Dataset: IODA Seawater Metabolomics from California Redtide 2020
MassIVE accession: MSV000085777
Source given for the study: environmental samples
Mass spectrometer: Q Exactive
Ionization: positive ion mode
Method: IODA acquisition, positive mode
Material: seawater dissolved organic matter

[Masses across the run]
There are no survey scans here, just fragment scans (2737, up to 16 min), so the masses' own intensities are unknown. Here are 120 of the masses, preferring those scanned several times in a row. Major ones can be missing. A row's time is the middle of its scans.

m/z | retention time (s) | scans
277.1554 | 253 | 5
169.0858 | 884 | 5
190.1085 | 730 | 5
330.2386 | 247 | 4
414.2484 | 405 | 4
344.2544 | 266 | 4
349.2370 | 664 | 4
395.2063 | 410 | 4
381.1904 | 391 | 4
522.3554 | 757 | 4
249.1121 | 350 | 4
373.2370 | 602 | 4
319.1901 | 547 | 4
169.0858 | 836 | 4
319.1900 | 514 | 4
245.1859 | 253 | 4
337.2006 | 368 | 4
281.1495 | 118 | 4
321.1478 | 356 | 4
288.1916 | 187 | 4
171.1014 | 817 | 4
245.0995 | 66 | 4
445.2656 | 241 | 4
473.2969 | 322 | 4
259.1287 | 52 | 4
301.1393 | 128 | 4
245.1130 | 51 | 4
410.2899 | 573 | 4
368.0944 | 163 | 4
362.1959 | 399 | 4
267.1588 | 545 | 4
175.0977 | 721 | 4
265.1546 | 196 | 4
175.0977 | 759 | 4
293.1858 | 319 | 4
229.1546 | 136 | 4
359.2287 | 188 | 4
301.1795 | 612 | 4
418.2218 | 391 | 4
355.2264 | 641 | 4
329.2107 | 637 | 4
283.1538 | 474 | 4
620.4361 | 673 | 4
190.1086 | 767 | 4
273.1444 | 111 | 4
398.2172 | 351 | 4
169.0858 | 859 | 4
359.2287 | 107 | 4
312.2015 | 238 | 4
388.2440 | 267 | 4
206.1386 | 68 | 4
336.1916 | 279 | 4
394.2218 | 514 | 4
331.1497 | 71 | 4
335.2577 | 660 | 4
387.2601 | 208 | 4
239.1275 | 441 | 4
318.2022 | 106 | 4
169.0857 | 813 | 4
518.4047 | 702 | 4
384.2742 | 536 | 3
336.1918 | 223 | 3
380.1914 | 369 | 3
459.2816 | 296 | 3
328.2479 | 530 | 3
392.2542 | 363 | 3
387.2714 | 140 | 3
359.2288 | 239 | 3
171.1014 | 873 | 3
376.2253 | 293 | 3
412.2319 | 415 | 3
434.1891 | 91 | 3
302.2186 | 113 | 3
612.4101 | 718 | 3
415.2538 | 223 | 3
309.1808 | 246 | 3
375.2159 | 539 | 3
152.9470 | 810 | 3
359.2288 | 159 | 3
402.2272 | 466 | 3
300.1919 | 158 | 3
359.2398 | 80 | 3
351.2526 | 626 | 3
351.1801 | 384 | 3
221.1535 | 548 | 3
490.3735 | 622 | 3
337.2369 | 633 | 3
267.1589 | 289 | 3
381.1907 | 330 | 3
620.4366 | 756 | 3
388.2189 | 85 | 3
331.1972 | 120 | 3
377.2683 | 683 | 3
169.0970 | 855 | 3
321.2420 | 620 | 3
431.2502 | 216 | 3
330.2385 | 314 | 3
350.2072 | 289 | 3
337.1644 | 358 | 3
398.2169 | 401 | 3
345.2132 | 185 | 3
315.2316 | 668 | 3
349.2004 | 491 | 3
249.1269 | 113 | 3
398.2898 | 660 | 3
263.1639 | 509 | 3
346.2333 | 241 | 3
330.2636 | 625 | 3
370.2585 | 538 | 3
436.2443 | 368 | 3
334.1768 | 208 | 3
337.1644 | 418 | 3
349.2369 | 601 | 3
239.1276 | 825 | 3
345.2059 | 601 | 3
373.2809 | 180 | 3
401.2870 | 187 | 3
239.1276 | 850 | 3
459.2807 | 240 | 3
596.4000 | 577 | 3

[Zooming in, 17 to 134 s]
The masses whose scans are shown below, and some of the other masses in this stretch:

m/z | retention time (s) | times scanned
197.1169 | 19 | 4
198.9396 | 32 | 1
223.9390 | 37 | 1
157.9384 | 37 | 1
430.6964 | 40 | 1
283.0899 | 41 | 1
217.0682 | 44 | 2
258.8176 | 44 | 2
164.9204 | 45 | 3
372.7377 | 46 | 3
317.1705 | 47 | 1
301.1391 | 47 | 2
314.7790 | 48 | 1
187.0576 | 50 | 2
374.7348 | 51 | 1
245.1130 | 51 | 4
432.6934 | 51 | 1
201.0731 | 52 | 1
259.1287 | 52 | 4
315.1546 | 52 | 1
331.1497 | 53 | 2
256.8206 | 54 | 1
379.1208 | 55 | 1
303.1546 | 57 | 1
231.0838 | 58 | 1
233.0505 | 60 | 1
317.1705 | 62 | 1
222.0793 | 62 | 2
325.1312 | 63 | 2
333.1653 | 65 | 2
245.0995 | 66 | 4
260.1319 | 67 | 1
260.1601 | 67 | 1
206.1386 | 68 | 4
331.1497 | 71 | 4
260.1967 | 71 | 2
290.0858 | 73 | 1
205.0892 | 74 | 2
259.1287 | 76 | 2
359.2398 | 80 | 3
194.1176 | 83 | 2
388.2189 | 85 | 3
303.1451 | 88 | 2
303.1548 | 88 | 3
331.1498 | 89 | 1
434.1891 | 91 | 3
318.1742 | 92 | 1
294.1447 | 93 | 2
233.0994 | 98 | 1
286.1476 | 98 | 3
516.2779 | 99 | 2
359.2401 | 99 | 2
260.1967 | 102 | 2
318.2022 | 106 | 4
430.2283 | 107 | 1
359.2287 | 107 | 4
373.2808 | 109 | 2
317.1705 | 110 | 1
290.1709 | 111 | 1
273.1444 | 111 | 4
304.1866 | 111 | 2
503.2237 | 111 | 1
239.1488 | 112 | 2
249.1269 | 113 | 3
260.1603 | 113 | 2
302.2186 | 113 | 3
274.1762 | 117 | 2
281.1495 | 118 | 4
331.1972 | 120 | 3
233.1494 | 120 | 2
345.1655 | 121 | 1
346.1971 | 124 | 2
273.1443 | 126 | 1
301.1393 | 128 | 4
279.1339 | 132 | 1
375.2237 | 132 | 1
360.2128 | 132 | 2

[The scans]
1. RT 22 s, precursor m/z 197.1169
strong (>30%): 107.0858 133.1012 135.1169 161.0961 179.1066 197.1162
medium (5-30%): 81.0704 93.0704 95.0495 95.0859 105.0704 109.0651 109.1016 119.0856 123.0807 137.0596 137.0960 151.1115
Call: C11H16O3, seen as [M+H]+. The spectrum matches Loliolide, CC1(C)CC(O)CC2(C)OC(=O)C=C12 (MSI level 2).
Peaks:
197.1162 C11H17O3+ precursor
179.1066 C11H15O2+ (loss of H2O)
161.0961 C11H13O+ (loss of 2 H2O)
151.1115 C10H15O+ (loss of CH2O2)
137.0960 C9H13O+ (loss of C2H4O2)
137.0596 C8H9O2+ (loss of C3H8O)
135.1169 C10H15+ (loss of CH2O3)
119.0856 C9H11+ (loss of C2H6O3)
109.1016 C8H13+ (loss of C3H4O3)
109.0651 C7H9O+ (loss of C4H8O2)
107.0858 C8H11+ (loss of C3H6O3)
105.0704 C8H9+ (loss of C3H8O3)
95.0859 C7H11+ (loss of C4H6O3)
95.0495 C6H7O+ (loss of C5H10O2)
93.0704 C7H9+ (loss of C4H8O3)
81.0704 C6H9+ (loss of C5H8O3)

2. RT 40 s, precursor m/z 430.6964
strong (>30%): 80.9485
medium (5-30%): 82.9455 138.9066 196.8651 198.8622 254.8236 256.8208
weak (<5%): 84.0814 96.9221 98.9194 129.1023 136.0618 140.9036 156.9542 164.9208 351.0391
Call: Reads as inorganic or metal-containing ion. (p = 0.80)

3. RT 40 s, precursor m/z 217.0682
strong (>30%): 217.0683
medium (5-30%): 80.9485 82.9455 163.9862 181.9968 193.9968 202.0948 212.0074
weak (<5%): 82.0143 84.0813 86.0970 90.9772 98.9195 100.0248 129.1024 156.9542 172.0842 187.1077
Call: Tentative composition C7H14NaO6+. This scan alone may not settle the call.

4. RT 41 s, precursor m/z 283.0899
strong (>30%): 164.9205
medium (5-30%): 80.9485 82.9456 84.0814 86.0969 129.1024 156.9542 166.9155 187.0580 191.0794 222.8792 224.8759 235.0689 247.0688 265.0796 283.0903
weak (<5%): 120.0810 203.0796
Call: Composition C10H16N2NaO6+; not identified further. Another ion of the same compound would help confirm this. Some main peaks are unassigned, so the spectrum may be mixed.

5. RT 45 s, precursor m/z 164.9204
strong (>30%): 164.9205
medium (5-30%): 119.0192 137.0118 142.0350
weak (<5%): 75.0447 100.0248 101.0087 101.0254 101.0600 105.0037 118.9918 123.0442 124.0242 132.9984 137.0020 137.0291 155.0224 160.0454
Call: No annotation.

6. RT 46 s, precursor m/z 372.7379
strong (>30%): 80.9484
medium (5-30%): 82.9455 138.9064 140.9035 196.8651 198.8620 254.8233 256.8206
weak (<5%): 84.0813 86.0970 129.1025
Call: Reads as inorganic or metal-containing ion. (p = 0.80)

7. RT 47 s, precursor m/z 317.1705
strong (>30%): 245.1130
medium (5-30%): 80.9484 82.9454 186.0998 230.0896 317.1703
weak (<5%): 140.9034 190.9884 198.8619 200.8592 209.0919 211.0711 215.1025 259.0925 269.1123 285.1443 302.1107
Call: Ion C14H25N2O6+, likely [M+H]+ of C14H24N2O6; structure open. (p = 0.70).
Peaks:
317.1703 C14H25N2O6+ precursor
245.1130 C10H17N2O5+ (loss of C4H8O)

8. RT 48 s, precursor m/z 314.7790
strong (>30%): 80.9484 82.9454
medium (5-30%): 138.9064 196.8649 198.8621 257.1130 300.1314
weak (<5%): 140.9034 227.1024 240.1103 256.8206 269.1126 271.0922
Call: Reads as inorganic or metal-containing ion. (p = 0.80)

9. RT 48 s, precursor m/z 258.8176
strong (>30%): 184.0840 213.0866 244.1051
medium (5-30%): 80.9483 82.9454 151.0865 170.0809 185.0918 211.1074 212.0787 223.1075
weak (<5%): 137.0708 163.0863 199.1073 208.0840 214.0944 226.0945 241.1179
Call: Reads as inorganic or metal-containing ion. This scan alone may not settle the call. (p = 0.78)

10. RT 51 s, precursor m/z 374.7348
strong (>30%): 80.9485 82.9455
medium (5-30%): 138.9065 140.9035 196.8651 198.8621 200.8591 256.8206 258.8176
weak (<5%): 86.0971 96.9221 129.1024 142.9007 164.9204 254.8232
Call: Reads as inorganic or metal-containing ion. (p = 0.80)

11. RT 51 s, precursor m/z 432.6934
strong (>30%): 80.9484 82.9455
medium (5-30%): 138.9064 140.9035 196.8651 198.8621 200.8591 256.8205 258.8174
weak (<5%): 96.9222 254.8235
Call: Reads as inorganic or metal-containing ion. (p = 0.80)

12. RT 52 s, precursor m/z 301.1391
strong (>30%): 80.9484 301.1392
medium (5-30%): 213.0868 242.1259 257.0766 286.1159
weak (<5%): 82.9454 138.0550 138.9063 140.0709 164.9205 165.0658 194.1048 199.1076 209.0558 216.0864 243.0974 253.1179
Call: Ion C13H21N2O6+, likely [M+H]+ of C13H20N2O6; structure open.

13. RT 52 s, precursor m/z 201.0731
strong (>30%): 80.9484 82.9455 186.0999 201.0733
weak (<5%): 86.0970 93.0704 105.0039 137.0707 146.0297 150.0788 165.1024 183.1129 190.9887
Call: Tentative composition C7H14NaO5+. The call may need more than this one scan. Some main peaks are unassigned, so the spectrum may be mixed.

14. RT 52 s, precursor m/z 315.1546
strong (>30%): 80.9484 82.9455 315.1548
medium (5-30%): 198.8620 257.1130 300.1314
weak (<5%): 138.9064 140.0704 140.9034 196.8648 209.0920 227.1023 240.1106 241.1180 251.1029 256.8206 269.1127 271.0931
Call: Composition C14H23N2O6+; not identified further. This scan alone may not settle the call. Some main peaks are unassigned, so the spectrum may be mixed.

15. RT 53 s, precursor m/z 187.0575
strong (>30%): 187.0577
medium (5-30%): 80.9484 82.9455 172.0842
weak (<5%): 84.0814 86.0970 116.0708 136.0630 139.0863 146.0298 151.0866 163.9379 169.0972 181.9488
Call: Tentative composition C6H12NaO5+. The call may need more than this one scan.

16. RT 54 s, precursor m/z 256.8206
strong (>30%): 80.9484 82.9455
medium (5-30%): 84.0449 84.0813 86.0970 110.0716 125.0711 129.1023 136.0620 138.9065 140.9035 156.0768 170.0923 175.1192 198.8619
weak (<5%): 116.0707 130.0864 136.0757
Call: Reads as inorganic or metal-containing ion. This scan alone may not settle the call. (p = 0.78)

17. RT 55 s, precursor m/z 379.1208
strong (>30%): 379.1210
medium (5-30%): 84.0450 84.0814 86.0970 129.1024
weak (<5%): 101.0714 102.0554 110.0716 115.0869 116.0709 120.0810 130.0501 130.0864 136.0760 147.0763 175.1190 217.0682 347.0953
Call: Losses from the precursor: CH4O to 347.0953, C6H10O5 to 217.0682. Low-mass fragments fit 147.0763 C5H11N2O3+, 136.0760 C8H10NO+, 130.0864 C6H12NO2+, 130.0501 C5H8NO3+, 129.1024 C6H13N2O+, 120.0810 C8H10N+, 116.0709 C5H10NO2+, 115.0869 C5H11N2O+, 110.0716 C5H8N3+, 102.0554 C4H8NO2+, 101.0714 C4H9N2O+, 86.0970 C5H12N+, 84.0814 C5H10N+, 84.0450 C4H6NO+. Often a marker: 120.0810 (phenylalanine immonium), 110.0716 (histidine immonium), 86.0970 (leucine or isoleucine immonium); isomers are possible.

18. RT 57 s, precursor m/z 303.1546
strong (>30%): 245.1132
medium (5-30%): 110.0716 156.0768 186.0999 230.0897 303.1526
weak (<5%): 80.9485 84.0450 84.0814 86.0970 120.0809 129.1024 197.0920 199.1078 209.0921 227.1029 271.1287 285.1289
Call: Tentative composition C13H23N2O6+. (p = 0.60).
Peaks:
303.1526 C13H23N2O6+ precursor
245.1132 C10H17N2O5+ (loss of C3H6O)
230.0897 C9H14N2O5+•
Structure candidates for C13H22N2O6 [M+H]+, most likely first:
45% Palythinol, COC1=C(NCC(=O)O)CC(O)(CO)CC1=NC(C)CO
55% none of these

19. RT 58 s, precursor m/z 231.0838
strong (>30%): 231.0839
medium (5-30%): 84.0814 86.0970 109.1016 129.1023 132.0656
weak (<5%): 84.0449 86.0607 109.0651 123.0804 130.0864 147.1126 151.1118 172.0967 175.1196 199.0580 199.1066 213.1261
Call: Losses from the precursor: CH4O to 199.0580. Low-mass fragments fit 84.0449 C4H6NO+.

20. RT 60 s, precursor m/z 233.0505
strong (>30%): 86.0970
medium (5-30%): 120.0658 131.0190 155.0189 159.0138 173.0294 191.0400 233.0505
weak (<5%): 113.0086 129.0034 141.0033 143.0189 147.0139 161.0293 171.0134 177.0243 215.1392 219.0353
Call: Losses from the precursor: C2H4O2 to 173.0294. Ranked ion formulas (unconfirmed): C8H14N2O2PS+, score 0.10.

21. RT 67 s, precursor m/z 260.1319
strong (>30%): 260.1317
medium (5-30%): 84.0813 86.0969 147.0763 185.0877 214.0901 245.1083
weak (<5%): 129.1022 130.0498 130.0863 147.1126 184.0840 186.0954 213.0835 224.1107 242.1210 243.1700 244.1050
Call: Composition C11H19N2O5+; not identified further. The selected precursor is its M+1 isotope peak.

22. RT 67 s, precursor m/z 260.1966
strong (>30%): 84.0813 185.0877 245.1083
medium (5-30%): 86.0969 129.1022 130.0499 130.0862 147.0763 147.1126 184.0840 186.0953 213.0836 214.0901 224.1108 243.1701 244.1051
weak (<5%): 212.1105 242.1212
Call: Ion C12H26N3O3+, likely [M+H]+ of C12H25N3O3; structure open.

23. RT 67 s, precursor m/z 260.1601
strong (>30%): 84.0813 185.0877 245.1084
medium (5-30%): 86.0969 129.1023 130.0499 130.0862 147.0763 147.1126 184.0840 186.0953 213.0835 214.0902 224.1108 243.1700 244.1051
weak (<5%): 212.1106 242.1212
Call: Composition C11H22N3O4+; not identified further. This scan alone may not settle the call.

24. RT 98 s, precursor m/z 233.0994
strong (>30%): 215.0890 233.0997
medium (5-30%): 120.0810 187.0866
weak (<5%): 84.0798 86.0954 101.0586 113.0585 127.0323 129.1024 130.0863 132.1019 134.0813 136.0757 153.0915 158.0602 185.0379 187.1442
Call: Tentative composition C8H18NaO6+. Another ion of the same compound would help confirm this. (p = 0.64).
Peaks:
233.0997 C8H18NaO6+ precursor
215.0890 C8H16NaO5+ (loss of H2O)

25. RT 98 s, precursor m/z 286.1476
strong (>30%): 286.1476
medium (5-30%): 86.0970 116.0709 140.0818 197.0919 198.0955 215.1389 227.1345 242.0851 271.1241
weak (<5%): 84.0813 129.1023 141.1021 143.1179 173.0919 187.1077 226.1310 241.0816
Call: Composition C13H21N2O5+; not identified further. The selected precursor is its M+1 isotope peak.

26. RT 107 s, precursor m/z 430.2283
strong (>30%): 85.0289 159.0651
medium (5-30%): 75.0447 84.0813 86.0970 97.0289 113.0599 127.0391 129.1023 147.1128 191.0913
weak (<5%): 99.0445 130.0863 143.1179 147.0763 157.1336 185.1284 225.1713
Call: Tentative composition C17H36NO11+. (p = 0.83).
Peaks:
191.0913 C8H15O5+
159.0651 C7H11O4+
127.0391 C6H7O3+
113.0599 C6H9O2+
99.0445 C5H7O2+
97.0289 C5H5O2+
85.0289 C4H5O2+
75.0447 C3H7O2+

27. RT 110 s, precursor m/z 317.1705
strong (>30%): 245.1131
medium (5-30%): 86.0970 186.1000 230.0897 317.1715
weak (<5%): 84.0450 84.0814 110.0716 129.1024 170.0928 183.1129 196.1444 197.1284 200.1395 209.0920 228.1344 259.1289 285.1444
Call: Ion C14H25N2O6+, likely [M+H]+ of C14H24N2O6; structure open. (p = 0.71).
Peaks:
317.1715 C14H25N2O6+ precursor
245.1131 C10H17N2O5+ (loss of C4H8O)
129.1024 C6H13N2O+ (loss of C8H12O5)
86.0970 C5H12N+

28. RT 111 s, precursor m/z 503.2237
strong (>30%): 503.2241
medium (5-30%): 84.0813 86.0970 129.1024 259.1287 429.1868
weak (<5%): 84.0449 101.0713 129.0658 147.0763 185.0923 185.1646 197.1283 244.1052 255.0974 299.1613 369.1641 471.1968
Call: Low-mass fragments fit 147.0763 C5H11N2O3+, 129.1024 C6H13N2O+, 129.0658 C5H9N2O2+, 101.0713 C4H9N2O+, 86.0970 C5H12N+, 84.0813 C5H10N+, 84.0449 C4H6NO+. Often a marker: 86.0970 (leucine or isoleucine immonium), 84.0813 (lysine or pipecolate immonium), 84.0449 (glutamate or glutamine fragment); isomers are possible. Ranked ion formulas (unconfirmed): C22H35N2O11+, score 0.33.

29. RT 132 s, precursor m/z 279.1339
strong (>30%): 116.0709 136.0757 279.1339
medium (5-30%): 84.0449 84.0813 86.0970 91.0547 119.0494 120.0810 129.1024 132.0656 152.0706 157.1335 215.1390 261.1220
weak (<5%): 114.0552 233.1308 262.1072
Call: Level 3: C14H18N2O4 | [M+H]+ | tyrosyl-proline or isomer | c1cc(CC(N)C(=O)N2CCCC2C(=O)O)ccc1O.
Peaks:
279.1339 C14H19N2O4+ precursor
262.1072 C14H16NO4+ (loss of NH3)
136.0757 C8H10NO+ (loss of C6H9NO3)
132.0656 C5H10NO3+ (loss of C9H9NO)
120.0810 C8H10N+ (loss of C6H9NO4)
119.0494 C8H7O+ (loss of C6H12N2O3)
116.0709 C5H10NO2+ (loss of C9H9NO2)
114.0552 C5H8NO2+ (loss of C9H11NO2)
91.0547 C7H7+ (loss of C7H12N2O4)
86.0970 C5H12N+ (loss of C9H7NO4)
84.0813 C5H10N+ (loss of C9H9NO4)

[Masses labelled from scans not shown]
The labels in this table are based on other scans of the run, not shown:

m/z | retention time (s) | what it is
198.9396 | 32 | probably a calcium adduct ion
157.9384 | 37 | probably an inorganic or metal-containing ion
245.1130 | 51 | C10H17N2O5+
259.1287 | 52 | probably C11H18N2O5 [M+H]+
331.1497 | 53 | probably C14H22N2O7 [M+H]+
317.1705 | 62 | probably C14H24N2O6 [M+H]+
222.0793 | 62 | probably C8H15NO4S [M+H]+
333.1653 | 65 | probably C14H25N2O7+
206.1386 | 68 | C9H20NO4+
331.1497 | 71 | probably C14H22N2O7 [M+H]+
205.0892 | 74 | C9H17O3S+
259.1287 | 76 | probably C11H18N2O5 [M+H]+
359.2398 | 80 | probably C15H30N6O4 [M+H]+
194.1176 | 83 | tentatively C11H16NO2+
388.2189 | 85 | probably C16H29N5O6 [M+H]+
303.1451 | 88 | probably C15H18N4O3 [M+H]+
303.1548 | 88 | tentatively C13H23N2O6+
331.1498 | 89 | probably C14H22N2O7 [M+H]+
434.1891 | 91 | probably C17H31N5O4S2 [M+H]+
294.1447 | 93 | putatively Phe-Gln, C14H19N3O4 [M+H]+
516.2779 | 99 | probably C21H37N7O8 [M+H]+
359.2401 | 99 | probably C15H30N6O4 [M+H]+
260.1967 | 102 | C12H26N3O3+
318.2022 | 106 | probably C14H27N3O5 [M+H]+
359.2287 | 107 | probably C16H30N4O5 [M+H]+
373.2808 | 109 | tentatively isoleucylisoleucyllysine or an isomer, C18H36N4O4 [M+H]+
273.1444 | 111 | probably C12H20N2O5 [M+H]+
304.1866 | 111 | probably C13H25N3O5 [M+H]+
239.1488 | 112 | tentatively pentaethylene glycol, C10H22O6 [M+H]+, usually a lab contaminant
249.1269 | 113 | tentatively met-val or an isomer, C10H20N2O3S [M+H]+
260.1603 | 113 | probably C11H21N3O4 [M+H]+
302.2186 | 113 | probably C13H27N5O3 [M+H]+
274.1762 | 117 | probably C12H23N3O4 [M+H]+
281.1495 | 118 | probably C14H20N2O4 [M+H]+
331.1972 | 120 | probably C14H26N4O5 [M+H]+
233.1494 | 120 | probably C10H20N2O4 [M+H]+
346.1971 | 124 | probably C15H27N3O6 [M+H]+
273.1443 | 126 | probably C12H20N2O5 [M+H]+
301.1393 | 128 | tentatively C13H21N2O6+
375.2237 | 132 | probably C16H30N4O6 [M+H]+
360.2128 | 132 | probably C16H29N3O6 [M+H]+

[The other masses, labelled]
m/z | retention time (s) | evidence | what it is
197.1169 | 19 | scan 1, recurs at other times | putatively Loliolide, C11H16O3 [M+H]+ (perhaps background, or a peak's tail)
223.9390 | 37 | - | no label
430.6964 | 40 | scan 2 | probably an inorganic or metal-containing ion
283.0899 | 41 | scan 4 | probably C10H16N2NaO6+ (the spectrum may be mixed)
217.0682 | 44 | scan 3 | tentatively C7H14NaO6+
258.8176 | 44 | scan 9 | probably an inorganic or metal-containing ion
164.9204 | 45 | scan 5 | no label
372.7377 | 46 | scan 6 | probably an inorganic or metal-containing ion
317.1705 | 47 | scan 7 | probably C14H24N2O6 [M+H]+
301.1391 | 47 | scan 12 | probably C13H20N2O6 [M+H]+
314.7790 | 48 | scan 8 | probably an inorganic or metal-containing ion
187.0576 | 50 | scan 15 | tentatively C6H12NaO5+
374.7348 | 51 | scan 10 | probably an inorganic or metal-containing ion
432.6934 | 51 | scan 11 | probably an inorganic or metal-containing ion
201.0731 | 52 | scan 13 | tentatively C7H14NaO5+ (the spectrum may be mixed)
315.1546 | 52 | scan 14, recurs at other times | probably C14H23N2O6+ (the spectrum may be mixed) (perhaps background, or a peak's tail)
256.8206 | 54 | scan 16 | probably an inorganic or metal-containing ion
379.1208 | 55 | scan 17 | no label
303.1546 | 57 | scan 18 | tentatively C13H23N2O6+
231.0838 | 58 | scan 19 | no label
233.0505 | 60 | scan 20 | no label
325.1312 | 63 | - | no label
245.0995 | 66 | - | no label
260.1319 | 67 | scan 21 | perhaps an isotope peak of C11H19N2O5+
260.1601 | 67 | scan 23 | probably C11H22N3O4+
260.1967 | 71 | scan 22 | probably C12H25N3O3 [M+H]+
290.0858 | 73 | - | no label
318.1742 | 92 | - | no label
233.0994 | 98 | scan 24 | tentatively C8H18NaO6+
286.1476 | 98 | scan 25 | perhaps an isotope peak of C13H21N2O5+
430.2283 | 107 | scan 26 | tentatively C17H36NO11+
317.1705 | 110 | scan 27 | probably C14H24N2O6 [M+H]+
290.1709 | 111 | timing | probably [M+NH4]+ of the molecule that gives 273.1444 (C12H20N2O5)
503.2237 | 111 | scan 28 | no label
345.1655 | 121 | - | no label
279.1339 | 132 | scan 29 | tentatively tyrosyl-proline or an isomer, C14H18N2O4 [M+H]+

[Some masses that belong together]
- At 111 s, 2 masses probably come from one molecule, C12H20N2O5: 273.1444 [M+H]+ and 290.1709 [M+NH4]+.